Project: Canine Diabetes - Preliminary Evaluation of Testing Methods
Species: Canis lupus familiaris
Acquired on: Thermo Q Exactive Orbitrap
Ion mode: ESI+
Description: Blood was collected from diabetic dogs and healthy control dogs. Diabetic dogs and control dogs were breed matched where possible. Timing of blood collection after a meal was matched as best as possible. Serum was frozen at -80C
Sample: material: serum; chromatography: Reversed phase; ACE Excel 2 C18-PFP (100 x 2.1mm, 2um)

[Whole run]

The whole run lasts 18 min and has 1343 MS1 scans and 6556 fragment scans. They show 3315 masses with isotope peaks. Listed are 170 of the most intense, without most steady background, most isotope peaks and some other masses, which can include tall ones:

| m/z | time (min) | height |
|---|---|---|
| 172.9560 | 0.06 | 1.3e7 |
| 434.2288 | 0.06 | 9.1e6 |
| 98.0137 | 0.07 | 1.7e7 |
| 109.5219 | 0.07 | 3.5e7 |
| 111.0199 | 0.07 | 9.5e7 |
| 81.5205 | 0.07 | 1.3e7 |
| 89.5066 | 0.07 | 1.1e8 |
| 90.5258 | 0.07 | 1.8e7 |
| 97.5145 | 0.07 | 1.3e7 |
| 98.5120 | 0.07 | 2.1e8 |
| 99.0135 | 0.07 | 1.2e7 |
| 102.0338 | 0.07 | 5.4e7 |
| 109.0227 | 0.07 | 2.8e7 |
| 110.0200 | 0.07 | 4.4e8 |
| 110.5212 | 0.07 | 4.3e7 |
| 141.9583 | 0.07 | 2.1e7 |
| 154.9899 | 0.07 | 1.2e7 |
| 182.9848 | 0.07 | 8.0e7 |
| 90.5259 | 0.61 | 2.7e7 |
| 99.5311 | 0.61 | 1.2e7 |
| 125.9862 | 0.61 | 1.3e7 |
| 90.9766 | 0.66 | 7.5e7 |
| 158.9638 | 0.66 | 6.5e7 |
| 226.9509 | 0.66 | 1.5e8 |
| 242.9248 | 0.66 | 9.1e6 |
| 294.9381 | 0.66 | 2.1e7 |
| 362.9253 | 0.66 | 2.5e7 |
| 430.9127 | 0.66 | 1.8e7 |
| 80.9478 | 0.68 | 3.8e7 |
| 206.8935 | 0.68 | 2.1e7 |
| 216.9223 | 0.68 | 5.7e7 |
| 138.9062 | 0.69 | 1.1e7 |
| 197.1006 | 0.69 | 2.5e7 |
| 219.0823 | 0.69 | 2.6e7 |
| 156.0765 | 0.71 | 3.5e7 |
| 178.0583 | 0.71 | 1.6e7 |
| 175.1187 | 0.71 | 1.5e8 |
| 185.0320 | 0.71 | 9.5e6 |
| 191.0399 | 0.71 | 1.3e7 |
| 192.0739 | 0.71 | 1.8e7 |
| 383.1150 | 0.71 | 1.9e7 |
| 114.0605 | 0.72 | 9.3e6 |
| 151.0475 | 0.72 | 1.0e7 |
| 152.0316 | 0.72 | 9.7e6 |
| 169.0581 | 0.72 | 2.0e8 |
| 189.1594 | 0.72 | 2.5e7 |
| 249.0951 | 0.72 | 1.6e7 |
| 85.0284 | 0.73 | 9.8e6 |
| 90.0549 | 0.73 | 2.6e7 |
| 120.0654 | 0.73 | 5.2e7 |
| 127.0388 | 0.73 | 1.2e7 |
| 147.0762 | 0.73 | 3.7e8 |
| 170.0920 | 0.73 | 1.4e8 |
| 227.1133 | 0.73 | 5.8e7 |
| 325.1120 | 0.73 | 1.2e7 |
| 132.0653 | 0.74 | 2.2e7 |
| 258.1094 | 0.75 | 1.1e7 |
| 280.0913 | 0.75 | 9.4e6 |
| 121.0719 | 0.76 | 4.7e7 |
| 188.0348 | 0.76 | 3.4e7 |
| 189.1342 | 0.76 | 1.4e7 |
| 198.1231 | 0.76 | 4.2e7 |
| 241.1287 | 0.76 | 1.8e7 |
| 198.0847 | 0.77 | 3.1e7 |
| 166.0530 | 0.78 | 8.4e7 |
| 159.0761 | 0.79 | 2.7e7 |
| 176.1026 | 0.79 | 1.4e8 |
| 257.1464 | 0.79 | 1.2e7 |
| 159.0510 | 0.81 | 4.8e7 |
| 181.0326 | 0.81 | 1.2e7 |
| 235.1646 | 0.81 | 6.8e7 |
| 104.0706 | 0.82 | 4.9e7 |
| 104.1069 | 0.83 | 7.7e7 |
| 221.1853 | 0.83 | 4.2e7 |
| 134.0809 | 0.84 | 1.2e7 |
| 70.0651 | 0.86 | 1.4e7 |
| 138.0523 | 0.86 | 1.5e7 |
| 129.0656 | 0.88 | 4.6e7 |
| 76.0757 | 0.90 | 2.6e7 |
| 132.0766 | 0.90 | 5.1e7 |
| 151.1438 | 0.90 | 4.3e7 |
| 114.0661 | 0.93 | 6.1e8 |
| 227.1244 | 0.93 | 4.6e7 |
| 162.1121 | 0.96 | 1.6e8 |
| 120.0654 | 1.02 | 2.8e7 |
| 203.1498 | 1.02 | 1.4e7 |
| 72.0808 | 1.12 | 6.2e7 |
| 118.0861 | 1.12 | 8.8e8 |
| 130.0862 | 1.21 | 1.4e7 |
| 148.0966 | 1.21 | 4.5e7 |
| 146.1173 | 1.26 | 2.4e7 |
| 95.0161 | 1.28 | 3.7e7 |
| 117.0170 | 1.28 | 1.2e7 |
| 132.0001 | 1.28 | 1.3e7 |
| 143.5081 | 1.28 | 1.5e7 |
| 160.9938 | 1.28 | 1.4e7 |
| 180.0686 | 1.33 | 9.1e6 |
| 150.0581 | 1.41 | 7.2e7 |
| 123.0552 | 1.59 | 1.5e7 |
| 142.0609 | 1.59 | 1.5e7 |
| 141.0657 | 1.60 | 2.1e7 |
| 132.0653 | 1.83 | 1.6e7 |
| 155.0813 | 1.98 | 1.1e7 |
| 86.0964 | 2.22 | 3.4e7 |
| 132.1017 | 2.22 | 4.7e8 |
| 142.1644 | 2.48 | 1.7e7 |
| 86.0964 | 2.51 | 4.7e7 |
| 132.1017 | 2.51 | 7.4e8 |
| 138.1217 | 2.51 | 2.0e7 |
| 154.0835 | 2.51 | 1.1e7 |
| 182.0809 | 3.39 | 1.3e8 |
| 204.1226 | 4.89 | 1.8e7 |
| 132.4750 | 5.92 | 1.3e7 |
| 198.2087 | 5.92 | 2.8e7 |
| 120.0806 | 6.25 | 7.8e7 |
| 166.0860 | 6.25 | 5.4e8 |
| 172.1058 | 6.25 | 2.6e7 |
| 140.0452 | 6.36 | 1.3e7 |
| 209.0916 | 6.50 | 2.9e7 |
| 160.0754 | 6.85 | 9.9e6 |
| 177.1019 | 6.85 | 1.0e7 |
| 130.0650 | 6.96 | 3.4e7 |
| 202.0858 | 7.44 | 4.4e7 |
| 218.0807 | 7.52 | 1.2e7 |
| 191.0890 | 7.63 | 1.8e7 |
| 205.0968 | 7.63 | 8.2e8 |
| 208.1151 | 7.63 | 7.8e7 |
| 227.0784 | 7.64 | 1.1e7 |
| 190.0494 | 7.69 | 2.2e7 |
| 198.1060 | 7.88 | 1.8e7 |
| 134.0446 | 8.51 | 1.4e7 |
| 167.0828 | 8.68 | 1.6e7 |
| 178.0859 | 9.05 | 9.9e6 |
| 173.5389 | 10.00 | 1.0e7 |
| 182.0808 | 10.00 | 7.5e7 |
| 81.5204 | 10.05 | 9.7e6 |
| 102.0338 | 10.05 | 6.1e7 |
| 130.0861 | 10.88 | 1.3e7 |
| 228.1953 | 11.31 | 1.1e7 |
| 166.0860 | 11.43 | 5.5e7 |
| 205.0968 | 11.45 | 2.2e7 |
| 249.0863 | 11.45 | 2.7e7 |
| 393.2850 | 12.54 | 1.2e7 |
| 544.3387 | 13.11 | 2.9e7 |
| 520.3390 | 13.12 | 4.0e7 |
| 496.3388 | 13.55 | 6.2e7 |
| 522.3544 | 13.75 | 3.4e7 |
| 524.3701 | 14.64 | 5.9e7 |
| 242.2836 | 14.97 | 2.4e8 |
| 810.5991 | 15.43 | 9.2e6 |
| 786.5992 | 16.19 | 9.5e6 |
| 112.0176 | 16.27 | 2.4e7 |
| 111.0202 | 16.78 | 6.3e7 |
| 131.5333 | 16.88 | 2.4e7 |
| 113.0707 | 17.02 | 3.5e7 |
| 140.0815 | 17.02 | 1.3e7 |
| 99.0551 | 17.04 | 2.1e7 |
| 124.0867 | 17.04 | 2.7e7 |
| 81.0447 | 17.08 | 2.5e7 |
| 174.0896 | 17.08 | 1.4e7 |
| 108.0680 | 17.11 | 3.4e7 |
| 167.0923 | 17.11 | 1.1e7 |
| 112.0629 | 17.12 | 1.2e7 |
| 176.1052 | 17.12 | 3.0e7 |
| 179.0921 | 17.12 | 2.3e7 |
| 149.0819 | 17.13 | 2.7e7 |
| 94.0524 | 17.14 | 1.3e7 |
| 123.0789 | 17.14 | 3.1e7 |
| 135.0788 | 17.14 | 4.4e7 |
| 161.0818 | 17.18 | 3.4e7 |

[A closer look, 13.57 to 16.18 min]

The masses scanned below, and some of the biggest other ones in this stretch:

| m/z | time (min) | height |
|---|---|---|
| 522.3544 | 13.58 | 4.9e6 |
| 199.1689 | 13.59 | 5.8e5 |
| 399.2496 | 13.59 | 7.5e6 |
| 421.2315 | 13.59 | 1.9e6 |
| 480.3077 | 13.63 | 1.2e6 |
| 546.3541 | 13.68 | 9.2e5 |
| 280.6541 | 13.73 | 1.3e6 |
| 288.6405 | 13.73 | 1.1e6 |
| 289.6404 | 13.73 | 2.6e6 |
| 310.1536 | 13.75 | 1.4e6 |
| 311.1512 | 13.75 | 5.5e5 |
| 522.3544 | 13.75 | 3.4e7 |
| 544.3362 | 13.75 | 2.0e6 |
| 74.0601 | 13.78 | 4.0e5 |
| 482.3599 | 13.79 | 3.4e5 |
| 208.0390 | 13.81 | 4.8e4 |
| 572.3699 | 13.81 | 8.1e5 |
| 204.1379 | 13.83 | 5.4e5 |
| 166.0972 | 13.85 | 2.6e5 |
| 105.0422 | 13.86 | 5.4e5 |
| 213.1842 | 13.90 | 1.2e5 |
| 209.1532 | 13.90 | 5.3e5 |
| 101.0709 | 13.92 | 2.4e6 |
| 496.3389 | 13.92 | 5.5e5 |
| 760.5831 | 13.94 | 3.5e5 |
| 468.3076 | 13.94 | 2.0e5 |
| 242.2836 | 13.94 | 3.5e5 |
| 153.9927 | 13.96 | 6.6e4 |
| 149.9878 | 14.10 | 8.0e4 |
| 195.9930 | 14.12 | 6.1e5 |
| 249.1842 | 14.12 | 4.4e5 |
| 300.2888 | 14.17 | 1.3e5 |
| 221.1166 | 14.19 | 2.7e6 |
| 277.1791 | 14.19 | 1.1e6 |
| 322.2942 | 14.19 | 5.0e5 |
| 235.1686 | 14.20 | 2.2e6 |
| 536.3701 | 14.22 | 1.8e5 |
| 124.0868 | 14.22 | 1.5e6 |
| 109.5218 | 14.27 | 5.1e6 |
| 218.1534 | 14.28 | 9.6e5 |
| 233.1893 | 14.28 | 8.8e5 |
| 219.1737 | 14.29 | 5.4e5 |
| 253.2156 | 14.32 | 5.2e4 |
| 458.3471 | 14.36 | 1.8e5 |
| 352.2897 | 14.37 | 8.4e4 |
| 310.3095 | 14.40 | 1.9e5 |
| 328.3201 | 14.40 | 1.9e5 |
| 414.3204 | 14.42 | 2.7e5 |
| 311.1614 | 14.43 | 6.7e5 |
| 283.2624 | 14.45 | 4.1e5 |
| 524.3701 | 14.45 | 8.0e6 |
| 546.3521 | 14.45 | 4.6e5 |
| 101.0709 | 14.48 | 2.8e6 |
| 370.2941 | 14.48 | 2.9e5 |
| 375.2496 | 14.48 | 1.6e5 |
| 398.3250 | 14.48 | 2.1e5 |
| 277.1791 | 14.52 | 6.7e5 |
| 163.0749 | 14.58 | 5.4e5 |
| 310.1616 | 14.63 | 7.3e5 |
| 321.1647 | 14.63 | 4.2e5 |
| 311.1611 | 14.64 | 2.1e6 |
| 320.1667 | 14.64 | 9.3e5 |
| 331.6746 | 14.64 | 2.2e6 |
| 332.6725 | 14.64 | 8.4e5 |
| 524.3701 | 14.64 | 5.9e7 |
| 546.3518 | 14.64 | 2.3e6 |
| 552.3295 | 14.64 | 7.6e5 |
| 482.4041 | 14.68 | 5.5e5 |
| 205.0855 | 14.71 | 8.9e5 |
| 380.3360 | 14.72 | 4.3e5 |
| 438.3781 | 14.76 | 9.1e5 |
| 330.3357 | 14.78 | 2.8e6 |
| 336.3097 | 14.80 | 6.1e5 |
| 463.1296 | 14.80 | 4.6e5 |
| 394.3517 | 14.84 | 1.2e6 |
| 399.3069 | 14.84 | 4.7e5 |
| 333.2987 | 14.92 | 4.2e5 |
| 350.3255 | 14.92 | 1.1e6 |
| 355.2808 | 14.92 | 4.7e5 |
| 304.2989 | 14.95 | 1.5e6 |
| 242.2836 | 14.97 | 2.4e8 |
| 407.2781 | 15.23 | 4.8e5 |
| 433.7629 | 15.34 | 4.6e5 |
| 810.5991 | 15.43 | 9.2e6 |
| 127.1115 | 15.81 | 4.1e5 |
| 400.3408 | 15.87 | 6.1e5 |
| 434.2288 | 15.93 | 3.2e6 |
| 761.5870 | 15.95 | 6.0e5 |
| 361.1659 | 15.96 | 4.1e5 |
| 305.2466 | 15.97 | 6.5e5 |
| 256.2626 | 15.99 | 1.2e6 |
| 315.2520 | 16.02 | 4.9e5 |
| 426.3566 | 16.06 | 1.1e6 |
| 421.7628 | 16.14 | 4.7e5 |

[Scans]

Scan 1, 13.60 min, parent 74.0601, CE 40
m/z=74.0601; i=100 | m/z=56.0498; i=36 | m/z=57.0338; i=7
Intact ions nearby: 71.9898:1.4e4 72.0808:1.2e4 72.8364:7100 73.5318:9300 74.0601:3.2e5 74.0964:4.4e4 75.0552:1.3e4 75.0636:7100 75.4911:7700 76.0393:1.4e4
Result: Ion C3H8NO+, likely [M+H]+ of C3H7NO; structure open. This scan alone may not settle the call. Confidence 0.85.
Peaks: 56.0498 C3H6N+ (loss of H2O); 57.0338 C3H5O+ (loss of NH3); 74.0601 C3H8NO+ precursor
Ranked candidates for C3H7NO [M+H]+: Aminoacetone, CC(=O)CN 0.46; other 0.54

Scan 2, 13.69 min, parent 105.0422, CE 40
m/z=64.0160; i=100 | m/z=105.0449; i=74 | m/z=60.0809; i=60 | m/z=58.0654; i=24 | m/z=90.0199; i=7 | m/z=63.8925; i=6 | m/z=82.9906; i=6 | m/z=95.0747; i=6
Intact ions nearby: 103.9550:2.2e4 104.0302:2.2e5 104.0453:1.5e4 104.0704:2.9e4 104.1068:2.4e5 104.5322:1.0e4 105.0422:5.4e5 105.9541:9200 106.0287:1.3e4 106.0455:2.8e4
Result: Ion formula C4H6N2Na+; adduct and structure open. This ion alone may not settle the call. Confidence 0.97.
Peaks: 64.0160 C2H3NNa+ (loss of C2H3N)

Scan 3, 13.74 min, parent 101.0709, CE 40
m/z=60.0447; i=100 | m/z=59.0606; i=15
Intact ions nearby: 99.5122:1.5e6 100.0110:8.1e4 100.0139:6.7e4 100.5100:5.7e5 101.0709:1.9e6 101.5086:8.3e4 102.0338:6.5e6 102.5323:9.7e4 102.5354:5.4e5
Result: Ion formula C4H9N2O+; adduct and structure open. Confidence 1.00.
Peaks: 59.0606 C2H7N2+ (loss of C2H2O); 60.0447 C2H6NO+ (loss of C2H3N)

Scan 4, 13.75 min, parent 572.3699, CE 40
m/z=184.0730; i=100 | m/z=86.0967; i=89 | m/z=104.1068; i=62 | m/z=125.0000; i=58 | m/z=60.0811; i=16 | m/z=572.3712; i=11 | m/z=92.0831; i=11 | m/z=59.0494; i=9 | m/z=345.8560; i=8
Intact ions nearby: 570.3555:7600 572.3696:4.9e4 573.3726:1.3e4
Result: Fragments are those of a lysophosphatidylcholine. Mass fits LPC 22:4, C30H54NO7P, as [M+H]+.
Peaks: 59.0494 C3H7O+; 60.0811 C3H10N+; 86.0967 C5H12N+; 104.1068 C5H14NO+; 125.0000 C2H6O4P+; 184.0730 C5H15NO4P+; 572.3712 C30H55NO7P+ precursor

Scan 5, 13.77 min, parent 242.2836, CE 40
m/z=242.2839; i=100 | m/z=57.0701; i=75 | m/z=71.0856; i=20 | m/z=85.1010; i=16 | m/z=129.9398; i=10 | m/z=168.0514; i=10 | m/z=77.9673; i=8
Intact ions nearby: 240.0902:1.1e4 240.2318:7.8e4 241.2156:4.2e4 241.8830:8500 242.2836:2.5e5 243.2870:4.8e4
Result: Ion formula C16H36N+; adduct and structure open. Confidence 1.00.
Peaks: 57.0701 C4H9+ (loss of C12H27N); 71.0856 C5H11+ (loss of C11H25N); 85.1010 C6H13+ (loss of C10H23N); 242.2839 C16H36N+ precursor

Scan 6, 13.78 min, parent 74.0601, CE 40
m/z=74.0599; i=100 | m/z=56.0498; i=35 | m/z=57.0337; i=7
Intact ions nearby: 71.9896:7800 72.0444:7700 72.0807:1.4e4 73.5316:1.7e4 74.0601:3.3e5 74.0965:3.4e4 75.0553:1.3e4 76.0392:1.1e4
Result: Ion formula C3H8NO+; adduct and structure open. Confidence 1.00.
Peaks: 56.0498 C3H6N+ (loss of H2O); 57.0337 C3H5O+ (loss of NH3); 74.0599 C3H8NO+ precursor
Ranked candidates for C3H7NO [M+H]+: Propanamide, CCC(N)=O 0.15; N-Methylacetamide, CNC(C)=O 0.12; 2-aminoprop-2-en-1-ol, C=C(N)CO 0.10; Aminoacetone, CC(=O)CN 0.08; Acetone oxime, CC(C)=NO 0.05; other 0.50

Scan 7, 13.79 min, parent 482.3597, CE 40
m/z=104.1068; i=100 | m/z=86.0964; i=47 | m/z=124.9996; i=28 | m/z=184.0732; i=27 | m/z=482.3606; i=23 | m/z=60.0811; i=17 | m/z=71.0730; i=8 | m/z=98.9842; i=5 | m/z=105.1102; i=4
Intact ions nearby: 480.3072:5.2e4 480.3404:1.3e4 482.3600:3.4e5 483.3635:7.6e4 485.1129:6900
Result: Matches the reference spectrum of LPC O-16:0: C24H52NO6P, ion [M+H]+.
Peaks: 60.0811 C3H10N+; 86.0964 C5H12N+; 104.1068 C5H14NO+; 124.9996 C2H6O4P+; 184.0732 C5H15NO4P+; 482.3606 C24H53NO6P+ precursor

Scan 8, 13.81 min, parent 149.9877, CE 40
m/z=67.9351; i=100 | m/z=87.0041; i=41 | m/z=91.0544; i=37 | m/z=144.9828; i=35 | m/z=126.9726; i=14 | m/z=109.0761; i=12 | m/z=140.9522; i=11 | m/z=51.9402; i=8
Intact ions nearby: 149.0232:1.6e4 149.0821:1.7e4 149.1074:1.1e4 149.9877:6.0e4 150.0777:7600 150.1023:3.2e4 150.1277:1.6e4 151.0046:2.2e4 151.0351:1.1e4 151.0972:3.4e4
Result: Likely inorganic or metal-containing ion. Confidence 0.80.

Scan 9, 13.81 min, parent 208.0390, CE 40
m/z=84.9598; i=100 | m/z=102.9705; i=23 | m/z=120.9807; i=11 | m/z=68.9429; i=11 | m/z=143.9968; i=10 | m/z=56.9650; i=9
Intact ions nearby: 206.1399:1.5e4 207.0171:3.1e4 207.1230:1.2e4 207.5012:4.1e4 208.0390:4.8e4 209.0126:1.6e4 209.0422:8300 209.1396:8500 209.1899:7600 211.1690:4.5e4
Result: Likely inorganic or metal-containing ion. Confidence 0.80.

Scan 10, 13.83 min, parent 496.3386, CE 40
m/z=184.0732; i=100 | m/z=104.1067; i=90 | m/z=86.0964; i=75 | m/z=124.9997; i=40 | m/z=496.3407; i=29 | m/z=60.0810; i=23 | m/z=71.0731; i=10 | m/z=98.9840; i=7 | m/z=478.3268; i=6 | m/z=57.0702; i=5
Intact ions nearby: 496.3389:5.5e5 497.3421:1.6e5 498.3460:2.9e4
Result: [M+H]+ of LPC 16:0, C24H50NO7P (rule-based lipid annotation).
Peaks: 57.0702 C4H9+; 60.0810 C3H10N+; 86.0964 C5H12N+; 98.9840 H4O4P+; 104.1067 C5H14NO+; 124.9997 C2H6O4P+; 184.0732 C5H15NO4P+; 496.3407 C24H51NO7P+ precursor

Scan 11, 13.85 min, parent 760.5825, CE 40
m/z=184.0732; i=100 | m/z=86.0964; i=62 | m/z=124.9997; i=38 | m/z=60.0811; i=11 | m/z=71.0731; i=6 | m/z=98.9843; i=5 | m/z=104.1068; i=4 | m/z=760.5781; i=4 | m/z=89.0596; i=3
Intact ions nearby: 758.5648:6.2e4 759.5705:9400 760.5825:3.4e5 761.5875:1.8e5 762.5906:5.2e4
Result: Lipid: PC 34:1 (C42H82NO8P, [M+H]+). Sum composition; the individual chains are not resolved.
Peaks: 60.0811 C3H10N+; 86.0964 C5H12N+; 98.9843 H4O4P+; 104.1068 C5H14NO+; 124.9997 C2H6O4P+; 184.0732 C5H15NO4P+; 760.5781 C42H83NO8P+ precursor

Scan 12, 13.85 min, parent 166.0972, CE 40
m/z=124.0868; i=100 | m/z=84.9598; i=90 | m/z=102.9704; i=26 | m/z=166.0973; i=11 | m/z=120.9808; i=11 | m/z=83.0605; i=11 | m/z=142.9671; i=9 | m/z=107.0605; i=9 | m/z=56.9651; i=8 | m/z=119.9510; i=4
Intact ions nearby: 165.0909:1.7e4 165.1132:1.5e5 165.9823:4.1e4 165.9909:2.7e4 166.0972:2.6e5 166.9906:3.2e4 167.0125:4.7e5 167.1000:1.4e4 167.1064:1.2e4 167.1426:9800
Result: Best ion formula, uncertain: C8H12N3O+. Some main peaks are unassigned, so the spectrum may be mixed.

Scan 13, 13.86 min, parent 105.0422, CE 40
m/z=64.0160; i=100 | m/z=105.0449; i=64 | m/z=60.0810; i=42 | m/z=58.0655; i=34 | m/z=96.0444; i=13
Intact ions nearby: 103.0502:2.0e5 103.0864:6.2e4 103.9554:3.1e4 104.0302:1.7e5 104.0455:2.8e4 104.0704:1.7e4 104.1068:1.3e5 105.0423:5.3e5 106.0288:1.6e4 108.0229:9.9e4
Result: Ion formula C4H6N2Na+; adduct and structure open. This ion alone may not settle the call. Confidence 0.98.
Peaks: 64.0160 C2H3NNa+ (loss of C2H3N)

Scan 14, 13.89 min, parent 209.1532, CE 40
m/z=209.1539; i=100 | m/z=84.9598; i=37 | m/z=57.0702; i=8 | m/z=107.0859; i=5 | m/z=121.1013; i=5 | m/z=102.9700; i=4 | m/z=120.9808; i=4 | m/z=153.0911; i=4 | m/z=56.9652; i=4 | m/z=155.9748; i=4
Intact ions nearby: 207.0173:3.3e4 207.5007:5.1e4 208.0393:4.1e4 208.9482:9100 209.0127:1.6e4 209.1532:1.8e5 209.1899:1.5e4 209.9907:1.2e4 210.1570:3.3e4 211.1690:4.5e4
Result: Ion formula C13H21O2+; adduct and structure open.

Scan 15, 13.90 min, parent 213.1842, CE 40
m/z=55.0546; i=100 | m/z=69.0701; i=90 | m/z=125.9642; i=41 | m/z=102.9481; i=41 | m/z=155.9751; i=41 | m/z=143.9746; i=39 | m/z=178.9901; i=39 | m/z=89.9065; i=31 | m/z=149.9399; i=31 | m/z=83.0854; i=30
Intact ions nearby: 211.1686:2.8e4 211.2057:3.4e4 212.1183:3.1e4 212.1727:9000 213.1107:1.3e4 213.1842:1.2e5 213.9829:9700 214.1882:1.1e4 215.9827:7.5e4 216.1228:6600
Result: Likely inorganic or metal-containing ion. This scan alone may not settle the call. Confidence 0.78.

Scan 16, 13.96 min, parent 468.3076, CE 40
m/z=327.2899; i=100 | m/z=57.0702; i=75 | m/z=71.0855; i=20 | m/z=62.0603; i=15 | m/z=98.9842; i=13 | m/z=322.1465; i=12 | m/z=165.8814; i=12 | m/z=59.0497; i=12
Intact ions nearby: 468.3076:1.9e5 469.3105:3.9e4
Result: [M+H]+ of LPE 17:0, C22H46NO7P (rule-based lipid annotation). The spectrum gives chain length, not branching or attachment site.
Peaks: 57.0702 C4H9+; 59.0497 C3H7O+; 62.0603 C2H8NO+; 71.0855 C5H11+; 98.9842 H4O4P+; 327.2899 C20H39O3+ (loss of C2H8NO4P)

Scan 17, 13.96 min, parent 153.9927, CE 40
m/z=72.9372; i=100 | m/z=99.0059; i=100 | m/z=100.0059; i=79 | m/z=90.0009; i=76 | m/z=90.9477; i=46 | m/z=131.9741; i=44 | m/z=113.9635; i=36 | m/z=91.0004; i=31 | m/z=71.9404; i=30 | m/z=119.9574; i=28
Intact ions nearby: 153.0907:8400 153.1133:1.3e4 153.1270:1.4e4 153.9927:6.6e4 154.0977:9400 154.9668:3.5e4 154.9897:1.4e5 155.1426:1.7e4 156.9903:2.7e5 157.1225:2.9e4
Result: Formula: undetermined. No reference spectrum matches.

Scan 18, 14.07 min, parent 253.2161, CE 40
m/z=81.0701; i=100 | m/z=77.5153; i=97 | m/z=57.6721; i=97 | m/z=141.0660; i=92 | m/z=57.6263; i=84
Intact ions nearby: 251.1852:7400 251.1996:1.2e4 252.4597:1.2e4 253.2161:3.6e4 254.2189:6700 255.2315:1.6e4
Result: Ion formula C16H29O2+; adduct and structure open. This scan alone may not settle the call. Some main peaks are unassigned, so the spectrum may be mixed.

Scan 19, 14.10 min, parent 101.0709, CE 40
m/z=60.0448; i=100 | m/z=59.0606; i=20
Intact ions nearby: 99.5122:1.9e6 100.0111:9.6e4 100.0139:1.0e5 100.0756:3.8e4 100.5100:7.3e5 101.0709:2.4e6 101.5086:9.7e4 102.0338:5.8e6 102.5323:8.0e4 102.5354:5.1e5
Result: Ion formula C4H9N2O+; adduct and structure open. Confidence 1.00.
Peaks: 59.0606 C2H7N2+ (loss of C2H2O); 60.0448 C2H6NO+ (loss of C2H3N)

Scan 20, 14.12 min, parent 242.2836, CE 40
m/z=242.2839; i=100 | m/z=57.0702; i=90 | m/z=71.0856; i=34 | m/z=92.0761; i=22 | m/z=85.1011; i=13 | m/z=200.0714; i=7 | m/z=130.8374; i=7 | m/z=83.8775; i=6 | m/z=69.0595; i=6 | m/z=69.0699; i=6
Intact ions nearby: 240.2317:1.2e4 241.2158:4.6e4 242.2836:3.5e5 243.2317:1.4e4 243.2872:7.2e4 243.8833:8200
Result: Ion formula C16H36N+; adduct and structure open. Confidence 1.00. Class: Organonitrogen compounds.
Peaks: 57.0702 C4H9+ (loss of C12H27N); 69.0699 C5H9+; 71.0856 C5H11+ (loss of C11H25N); 85.1011 C6H13+ (loss of C10H23N); 242.2839 C16H36N+ precursor

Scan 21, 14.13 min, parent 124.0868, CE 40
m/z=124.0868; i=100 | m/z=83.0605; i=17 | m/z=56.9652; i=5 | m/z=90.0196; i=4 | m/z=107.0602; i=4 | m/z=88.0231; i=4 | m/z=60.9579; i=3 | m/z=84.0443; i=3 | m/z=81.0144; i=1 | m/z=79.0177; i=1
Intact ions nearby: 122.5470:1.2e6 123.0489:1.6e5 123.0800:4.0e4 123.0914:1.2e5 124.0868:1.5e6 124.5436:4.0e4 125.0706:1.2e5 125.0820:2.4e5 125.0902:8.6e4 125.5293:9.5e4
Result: Ion formula C6H10N3+; adduct and structure open. Confidence 1.00. Class: Diazines.
Peaks: 83.0605 C4H7N2+ (loss of C2H3N); 107.0602 C6H7N2+ (loss of NH3); 124.0868 C6H10N3+ precursor

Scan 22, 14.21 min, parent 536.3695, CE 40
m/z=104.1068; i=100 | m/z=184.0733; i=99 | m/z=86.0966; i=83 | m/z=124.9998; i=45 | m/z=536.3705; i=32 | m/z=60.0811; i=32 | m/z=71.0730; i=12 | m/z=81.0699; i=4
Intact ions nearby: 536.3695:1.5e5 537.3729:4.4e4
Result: LPC 19:1, C27H54NO7P, [M+H]+; lysophosphatidylcholine by its class-specific fragments. The chain is known only by its carbons and double bonds.
Peaks: 60.0811 C3H10N+; 86.0966 C5H12N+; 104.1068 C5H14NO+; 124.9998 C2H6O4P+; 184.0733 C5H15NO4P+; 536.3705 C27H55NO7P+ precursor

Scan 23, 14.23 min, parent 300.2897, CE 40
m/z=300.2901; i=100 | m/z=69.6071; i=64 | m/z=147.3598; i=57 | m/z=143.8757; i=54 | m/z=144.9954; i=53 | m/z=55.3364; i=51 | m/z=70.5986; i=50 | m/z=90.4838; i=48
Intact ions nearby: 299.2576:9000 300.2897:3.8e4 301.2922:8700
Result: Best ion formula, uncertain: C18H38NO2+. This scan alone may not settle the call. Some main peaks are unassigned, so the spectrum may be mixed.

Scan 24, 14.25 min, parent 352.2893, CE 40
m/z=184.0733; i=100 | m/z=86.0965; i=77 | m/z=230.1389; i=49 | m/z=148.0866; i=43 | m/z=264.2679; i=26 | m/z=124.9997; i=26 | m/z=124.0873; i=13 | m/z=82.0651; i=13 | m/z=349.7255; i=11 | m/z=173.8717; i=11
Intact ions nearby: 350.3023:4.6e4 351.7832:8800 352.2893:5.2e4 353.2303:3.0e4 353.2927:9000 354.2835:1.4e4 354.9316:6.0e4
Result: Formula: undetermined. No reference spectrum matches.

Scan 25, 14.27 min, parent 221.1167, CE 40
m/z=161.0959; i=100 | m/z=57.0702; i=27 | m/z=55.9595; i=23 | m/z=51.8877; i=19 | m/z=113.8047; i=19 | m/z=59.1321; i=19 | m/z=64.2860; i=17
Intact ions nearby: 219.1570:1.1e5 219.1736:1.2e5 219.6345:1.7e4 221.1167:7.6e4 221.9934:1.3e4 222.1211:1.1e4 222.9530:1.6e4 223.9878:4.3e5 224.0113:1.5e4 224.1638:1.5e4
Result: Ion formula C13H17O3+; adduct and structure open. Confidence 0.98.
Peaks: 57.0702 C4H9+ (loss of C9H8O3); 161.0959 C11H13O+ (loss of C2H4O2)

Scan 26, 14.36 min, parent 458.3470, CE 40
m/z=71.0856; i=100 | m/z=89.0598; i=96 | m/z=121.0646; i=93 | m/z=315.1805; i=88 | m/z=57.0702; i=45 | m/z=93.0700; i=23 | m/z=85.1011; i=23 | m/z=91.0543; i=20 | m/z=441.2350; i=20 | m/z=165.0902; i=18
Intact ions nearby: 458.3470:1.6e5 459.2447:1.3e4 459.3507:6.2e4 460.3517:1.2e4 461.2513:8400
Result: Ion formula C25H48NO6+; adduct and structure open. Confidence 1.00.
Peaks: 57.0702 C4H9+; 71.0856 C5H11+; 85.1011 C6H13+; 91.0543 C7H7+; 93.0700 C7H9+; 121.0646 C8H9O+; 165.0902 C10H13O2+; 315.1805 C16H27O6+ (loss of C9H21N)

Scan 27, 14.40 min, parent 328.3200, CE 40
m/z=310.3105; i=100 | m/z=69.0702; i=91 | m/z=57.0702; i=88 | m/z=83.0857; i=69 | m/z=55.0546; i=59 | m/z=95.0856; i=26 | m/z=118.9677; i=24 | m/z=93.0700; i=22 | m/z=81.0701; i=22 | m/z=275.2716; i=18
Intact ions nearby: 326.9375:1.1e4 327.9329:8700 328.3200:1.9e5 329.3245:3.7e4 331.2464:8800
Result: Ion formula C20H42NO2+; adduct and structure open. Confidence 0.99.
Peaks: 55.0546 C4H7+; 57.0702 C4H9+; 69.0702 C5H9+; 81.0701 C6H9+; 83.0857 C6H11+; 93.0700 C7H9+; 95.0856 C7H11+; 310.3105 C20H40NO+ (loss of H2O)

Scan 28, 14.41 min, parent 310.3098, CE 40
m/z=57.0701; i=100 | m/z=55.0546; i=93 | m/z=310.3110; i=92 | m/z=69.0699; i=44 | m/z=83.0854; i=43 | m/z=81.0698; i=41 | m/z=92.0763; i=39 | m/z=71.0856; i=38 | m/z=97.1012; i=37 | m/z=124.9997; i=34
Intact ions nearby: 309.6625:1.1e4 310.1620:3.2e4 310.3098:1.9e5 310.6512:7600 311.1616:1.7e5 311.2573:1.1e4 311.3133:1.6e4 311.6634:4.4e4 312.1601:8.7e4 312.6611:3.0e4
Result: Appears at about the same time as scan 27, whose fragments include this mass, so it may be a piece formed before the scan. Going by this scan only: Ion formula C20H40NO+; adduct and structure open. Confidence 0.97.
Peaks: 55.0546 C4H7+; 57.0701 C4H9+; 69.0699 C5H9+; 71.0856 C5H11+; 81.0698 C6H9+; 83.0854 C6H11+; 97.1012 C7H13+; 310.3110 C20H40NO+ precursor

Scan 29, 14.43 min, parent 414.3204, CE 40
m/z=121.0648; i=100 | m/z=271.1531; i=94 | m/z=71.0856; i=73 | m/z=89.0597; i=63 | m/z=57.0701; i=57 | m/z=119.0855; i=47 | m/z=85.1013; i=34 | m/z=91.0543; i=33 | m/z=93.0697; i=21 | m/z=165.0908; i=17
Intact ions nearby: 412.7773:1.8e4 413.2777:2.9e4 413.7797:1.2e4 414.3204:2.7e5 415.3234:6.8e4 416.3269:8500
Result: Ion formula C23H44NO5+; adduct and structure open. Confidence 1.00.
Peaks: 57.0701 C4H9+; 71.0856 C5H11+; 85.1013 C6H13+; 91.0543 C7H7+; 93.0697 C7H9+; 119.0855 C9H11+; 121.0648 C8H9O+; 165.0908 C10H13O2+; 271.1531 C14H23O5+ (loss of C9H21N)

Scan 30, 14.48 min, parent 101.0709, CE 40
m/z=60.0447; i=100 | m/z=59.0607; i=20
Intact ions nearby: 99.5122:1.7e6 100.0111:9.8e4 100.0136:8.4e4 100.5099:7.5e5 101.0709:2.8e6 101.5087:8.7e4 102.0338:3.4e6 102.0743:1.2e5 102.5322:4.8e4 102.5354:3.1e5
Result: Ion formula C4H9N2O+; adduct and structure open. Confidence 1.00.
Peaks: 59.0607 C2H7N2+ (loss of C2H2O); 60.0447 C2H6NO+ (loss of C2H3N)

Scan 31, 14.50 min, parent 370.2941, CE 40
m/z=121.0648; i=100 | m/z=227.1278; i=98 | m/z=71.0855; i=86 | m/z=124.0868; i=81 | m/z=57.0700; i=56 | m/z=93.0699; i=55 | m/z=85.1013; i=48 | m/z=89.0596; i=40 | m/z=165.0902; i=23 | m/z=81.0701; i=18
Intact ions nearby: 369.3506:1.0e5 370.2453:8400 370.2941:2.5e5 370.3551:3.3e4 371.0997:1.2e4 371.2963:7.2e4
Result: Ion C21H40NO4+, likely [M+NH4]+ of C21H36O4; structure open. Confidence 0.94.
Peaks: 57.0700 C4H9+; 71.0855 C5H11+; 81.0701 C6H9+; 85.1013 C6H13+; 93.0699 C7H9+; 121.0648 C8H9O+; 165.0902 C10H13O2+; 227.1278 C12H19O4+ (loss of C9H21N)
Ranked candidates for C21H36O4 [M+NH4]+: 2-[2-[2-(4-nonylphenoxy)ethoxy]ethoxy]ethanol, CCCCCCCCCc1ccc(OCCOCCOCCO)cc1 0.06; CCCCCCC(C)(C)c1ccc(OCCOCCOCCO)cc1 0.04; other 0.90

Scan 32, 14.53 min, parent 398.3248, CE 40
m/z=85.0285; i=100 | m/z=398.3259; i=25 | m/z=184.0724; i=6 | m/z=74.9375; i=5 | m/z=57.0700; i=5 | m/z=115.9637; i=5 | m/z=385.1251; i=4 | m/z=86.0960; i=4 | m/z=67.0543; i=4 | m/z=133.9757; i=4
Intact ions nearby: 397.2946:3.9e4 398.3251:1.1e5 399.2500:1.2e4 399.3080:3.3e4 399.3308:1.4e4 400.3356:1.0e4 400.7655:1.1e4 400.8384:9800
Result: Ion formula C23H44NO4+; adduct and structure open. Confidence 1.00. Class: Fatty Acyls.
Peaks: 57.0700 C4H9+; 85.0285 C4H5O2+; 398.3259 C23H44NO4+ precursor

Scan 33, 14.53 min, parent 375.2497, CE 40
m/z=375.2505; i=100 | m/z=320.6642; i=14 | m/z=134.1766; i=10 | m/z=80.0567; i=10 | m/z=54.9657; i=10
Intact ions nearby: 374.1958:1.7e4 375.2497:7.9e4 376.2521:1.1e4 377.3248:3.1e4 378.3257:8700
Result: Comes out with scan 31, and together they fit one molecule, C21H36O4, as [M+NH4]+ there and [M+Na]+ here. So this ion is probably C21H36NaO4+.

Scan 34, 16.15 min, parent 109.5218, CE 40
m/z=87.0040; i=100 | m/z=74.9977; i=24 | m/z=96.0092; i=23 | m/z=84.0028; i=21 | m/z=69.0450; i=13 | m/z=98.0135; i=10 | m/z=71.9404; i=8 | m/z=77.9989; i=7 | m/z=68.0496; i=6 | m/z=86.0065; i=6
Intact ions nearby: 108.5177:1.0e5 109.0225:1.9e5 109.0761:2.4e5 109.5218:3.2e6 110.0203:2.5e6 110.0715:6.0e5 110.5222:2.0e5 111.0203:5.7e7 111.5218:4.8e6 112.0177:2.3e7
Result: Formula: undetermined. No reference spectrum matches. The spectrum may be mixed.

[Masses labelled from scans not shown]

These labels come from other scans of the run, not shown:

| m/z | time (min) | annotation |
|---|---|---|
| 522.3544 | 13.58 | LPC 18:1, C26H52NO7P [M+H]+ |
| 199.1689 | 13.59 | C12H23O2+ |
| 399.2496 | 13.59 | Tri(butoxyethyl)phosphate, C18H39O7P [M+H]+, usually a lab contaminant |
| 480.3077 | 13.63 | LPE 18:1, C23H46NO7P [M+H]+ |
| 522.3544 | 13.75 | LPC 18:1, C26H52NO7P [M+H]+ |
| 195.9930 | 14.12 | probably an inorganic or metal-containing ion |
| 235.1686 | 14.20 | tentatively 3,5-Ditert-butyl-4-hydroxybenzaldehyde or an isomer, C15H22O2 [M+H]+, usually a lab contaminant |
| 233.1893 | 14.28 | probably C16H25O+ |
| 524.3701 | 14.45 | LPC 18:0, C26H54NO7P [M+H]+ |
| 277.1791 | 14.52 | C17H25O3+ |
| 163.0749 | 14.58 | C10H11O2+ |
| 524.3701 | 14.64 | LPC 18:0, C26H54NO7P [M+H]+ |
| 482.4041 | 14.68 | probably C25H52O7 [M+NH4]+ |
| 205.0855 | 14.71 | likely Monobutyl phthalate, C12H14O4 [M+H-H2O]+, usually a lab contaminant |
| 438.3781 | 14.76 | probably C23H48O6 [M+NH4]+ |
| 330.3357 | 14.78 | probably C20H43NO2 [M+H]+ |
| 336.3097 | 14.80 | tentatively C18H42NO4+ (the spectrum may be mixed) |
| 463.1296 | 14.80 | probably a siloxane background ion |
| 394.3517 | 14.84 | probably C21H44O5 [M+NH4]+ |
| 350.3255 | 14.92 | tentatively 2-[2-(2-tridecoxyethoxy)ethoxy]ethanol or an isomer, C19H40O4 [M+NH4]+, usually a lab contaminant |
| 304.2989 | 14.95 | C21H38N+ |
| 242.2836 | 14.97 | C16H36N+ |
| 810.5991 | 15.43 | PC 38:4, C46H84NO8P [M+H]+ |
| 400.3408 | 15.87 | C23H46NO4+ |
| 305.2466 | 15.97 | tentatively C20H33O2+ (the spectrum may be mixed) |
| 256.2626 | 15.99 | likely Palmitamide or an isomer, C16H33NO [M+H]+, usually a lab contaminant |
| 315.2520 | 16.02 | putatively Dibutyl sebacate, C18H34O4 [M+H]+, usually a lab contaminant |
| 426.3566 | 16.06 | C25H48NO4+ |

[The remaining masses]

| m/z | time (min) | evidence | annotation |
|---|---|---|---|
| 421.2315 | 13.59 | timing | probably [M+Na]+ of the molecule that gives 399.2496 (Tri(butoxyethyl)phosphate), usually a lab contaminant |
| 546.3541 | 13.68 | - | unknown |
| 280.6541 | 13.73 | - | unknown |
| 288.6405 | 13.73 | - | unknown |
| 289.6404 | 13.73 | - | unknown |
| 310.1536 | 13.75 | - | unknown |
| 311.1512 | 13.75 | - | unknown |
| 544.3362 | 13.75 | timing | probably [M+Na]+ of the molecule that gives 522.3544 (LPC 18:1) |
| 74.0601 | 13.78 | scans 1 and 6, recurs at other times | probably C3H7NO [M+H]+ (perhaps background, or a peak's tail) |
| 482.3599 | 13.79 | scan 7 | putatively LPC O-16:0, C24H52NO6P [M+H]+ |
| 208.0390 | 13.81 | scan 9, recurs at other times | probably an inorganic or metal-containing ion (perhaps background, or a peak's tail) |
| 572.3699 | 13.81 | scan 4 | LPC 22:4, C30H54NO7P [M+H]+ |
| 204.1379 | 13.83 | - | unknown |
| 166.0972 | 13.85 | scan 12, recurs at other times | tentatively C8H12N3O+ (the spectrum may be mixed) (perhaps background, or a peak's tail) |
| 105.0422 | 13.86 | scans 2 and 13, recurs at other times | probably C4H6N2Na+ (perhaps background, or a peak's tail) |
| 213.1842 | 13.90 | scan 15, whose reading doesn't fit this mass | unknown |
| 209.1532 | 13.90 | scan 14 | probably C13H21O2+ |
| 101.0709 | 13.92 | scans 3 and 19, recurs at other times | C4H9N2O+ (perhaps background, or a peak's tail) |
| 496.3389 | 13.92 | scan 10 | LPC 16:0, C24H50NO7P [M+H]+ |
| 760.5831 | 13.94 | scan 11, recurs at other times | PC 34:1, C42H82NO8P [M+H]+ (perhaps background, or a peak's tail) |
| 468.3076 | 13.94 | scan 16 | LPE 17:0, C22H46NO7P [M+H]+ |
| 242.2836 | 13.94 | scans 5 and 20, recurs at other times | C16H36N+ (perhaps background, or a peak's tail) |
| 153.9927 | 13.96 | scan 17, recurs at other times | unknown (perhaps background, or a peak's tail) |
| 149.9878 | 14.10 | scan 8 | probably an inorganic or metal-containing ion |
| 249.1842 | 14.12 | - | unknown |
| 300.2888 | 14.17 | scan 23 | tentatively C18H38NO2+ (the spectrum may be mixed) |
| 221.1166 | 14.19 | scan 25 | C13H17O3+ |
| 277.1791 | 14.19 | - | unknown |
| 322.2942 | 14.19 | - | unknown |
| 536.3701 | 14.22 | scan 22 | LPC 19:1, C27H54NO7P [M+H]+ |
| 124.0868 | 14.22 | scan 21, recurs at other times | C6H10N3+ (perhaps background, or a peak's tail) |
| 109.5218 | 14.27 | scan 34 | unknown |
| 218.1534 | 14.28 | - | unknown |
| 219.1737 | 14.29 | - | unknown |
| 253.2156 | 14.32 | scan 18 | probably C16H29O2+ (the spectrum may be mixed) |
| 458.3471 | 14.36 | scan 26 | C25H48NO6+ |
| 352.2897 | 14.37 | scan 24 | unknown |
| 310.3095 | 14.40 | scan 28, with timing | C20H40NO+, probably an in-source fragment of the molecule that gives 328.3201 (C20H42NO2+) |
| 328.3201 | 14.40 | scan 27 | C20H42NO2+ |
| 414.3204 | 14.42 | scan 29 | C23H44NO5+ |
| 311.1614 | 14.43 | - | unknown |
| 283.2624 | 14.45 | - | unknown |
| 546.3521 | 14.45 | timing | probably [M+Na]+ of the molecule that gives 524.3701 (LPC 18:0) |
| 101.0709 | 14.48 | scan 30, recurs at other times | C4H9N2O+ (perhaps background, or a peak's tail) |
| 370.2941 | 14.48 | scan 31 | probably C21H36O4 [M+NH4]+ |
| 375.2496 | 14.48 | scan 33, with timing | probably [M+Na]+ of the molecule that gives 370.2941 (C21H36O4) |
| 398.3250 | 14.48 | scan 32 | C23H44NO4+ |
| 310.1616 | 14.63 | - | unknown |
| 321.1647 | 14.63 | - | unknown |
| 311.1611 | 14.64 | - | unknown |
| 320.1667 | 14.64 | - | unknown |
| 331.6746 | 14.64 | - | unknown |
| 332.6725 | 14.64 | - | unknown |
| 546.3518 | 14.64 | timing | probably [M+Na]+ of the molecule that gives 524.3701 (LPC 18:0) |
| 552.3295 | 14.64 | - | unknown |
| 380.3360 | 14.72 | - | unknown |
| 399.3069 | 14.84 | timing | probably [M+Na]+ of the molecule that gives 394.3517 (C21H44O5) |
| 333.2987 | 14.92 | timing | probably [M+H]+ of the molecule that gives 350.3255 (tentatively 2-[2-(2-tridecoxyethoxy)ethoxy]ethanol or an isomer), usually a lab contaminant |
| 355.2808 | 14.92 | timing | probably [M+Na]+ of the molecule that gives 350.3255 (tentatively 2-[2-(2-tridecoxyethoxy)ethoxy]ethanol or an isomer), usually a lab contaminant |
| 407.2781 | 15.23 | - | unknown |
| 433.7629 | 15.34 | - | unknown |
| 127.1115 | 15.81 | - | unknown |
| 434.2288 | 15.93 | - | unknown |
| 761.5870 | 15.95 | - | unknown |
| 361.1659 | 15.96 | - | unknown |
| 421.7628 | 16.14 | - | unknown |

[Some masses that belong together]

- At 13.59 min, 2 masses probably come from one molecule, Tri(butoxyethyl)phosphate (C18H39O7P), usually a lab contaminant: 399.2496 [M+H]+ and 421.2315 [M+Na]+.
- At 13.75 min, 2 masses probably come from one molecule, LPC 18:1 (C26H52NO7P): 522.3544 [M+H]+ and 544.3362 [M+Na]+.
- At 14.45 min, 2 masses probably come from one molecule, LPC 18:0 (C26H54NO7P): 524.3701 [M+H]+ and 546.3521 [M+Na]+.
- At 14.48 min, 2 masses probably come from one molecule, C21H36O4: 370.2941 [M+NH4]+ and 375.2496 [M+Na]+.
- At 14.64 min, 2 masses probably come from one molecule, LPC 18:0 (C26H54NO7P): 524.3701 [M+H]+ and 546.3518 [M+Na]+.
- At 14.84 min, 2 masses probably come from one molecule, C21H44O5: 394.3517 [M+NH4]+ and 399.3069 [M+Na]+.
- At 14.92 min, 3 masses probably come from one molecule, tentatively 2-[2-(2-tridecoxyethoxy)ethoxy]ethanol or an isomer (C19H40O4), usually a lab contaminant: 350.3255 [M+NH4]+, 333.2987 [M+H]+ and 355.2808 [M+Na]+.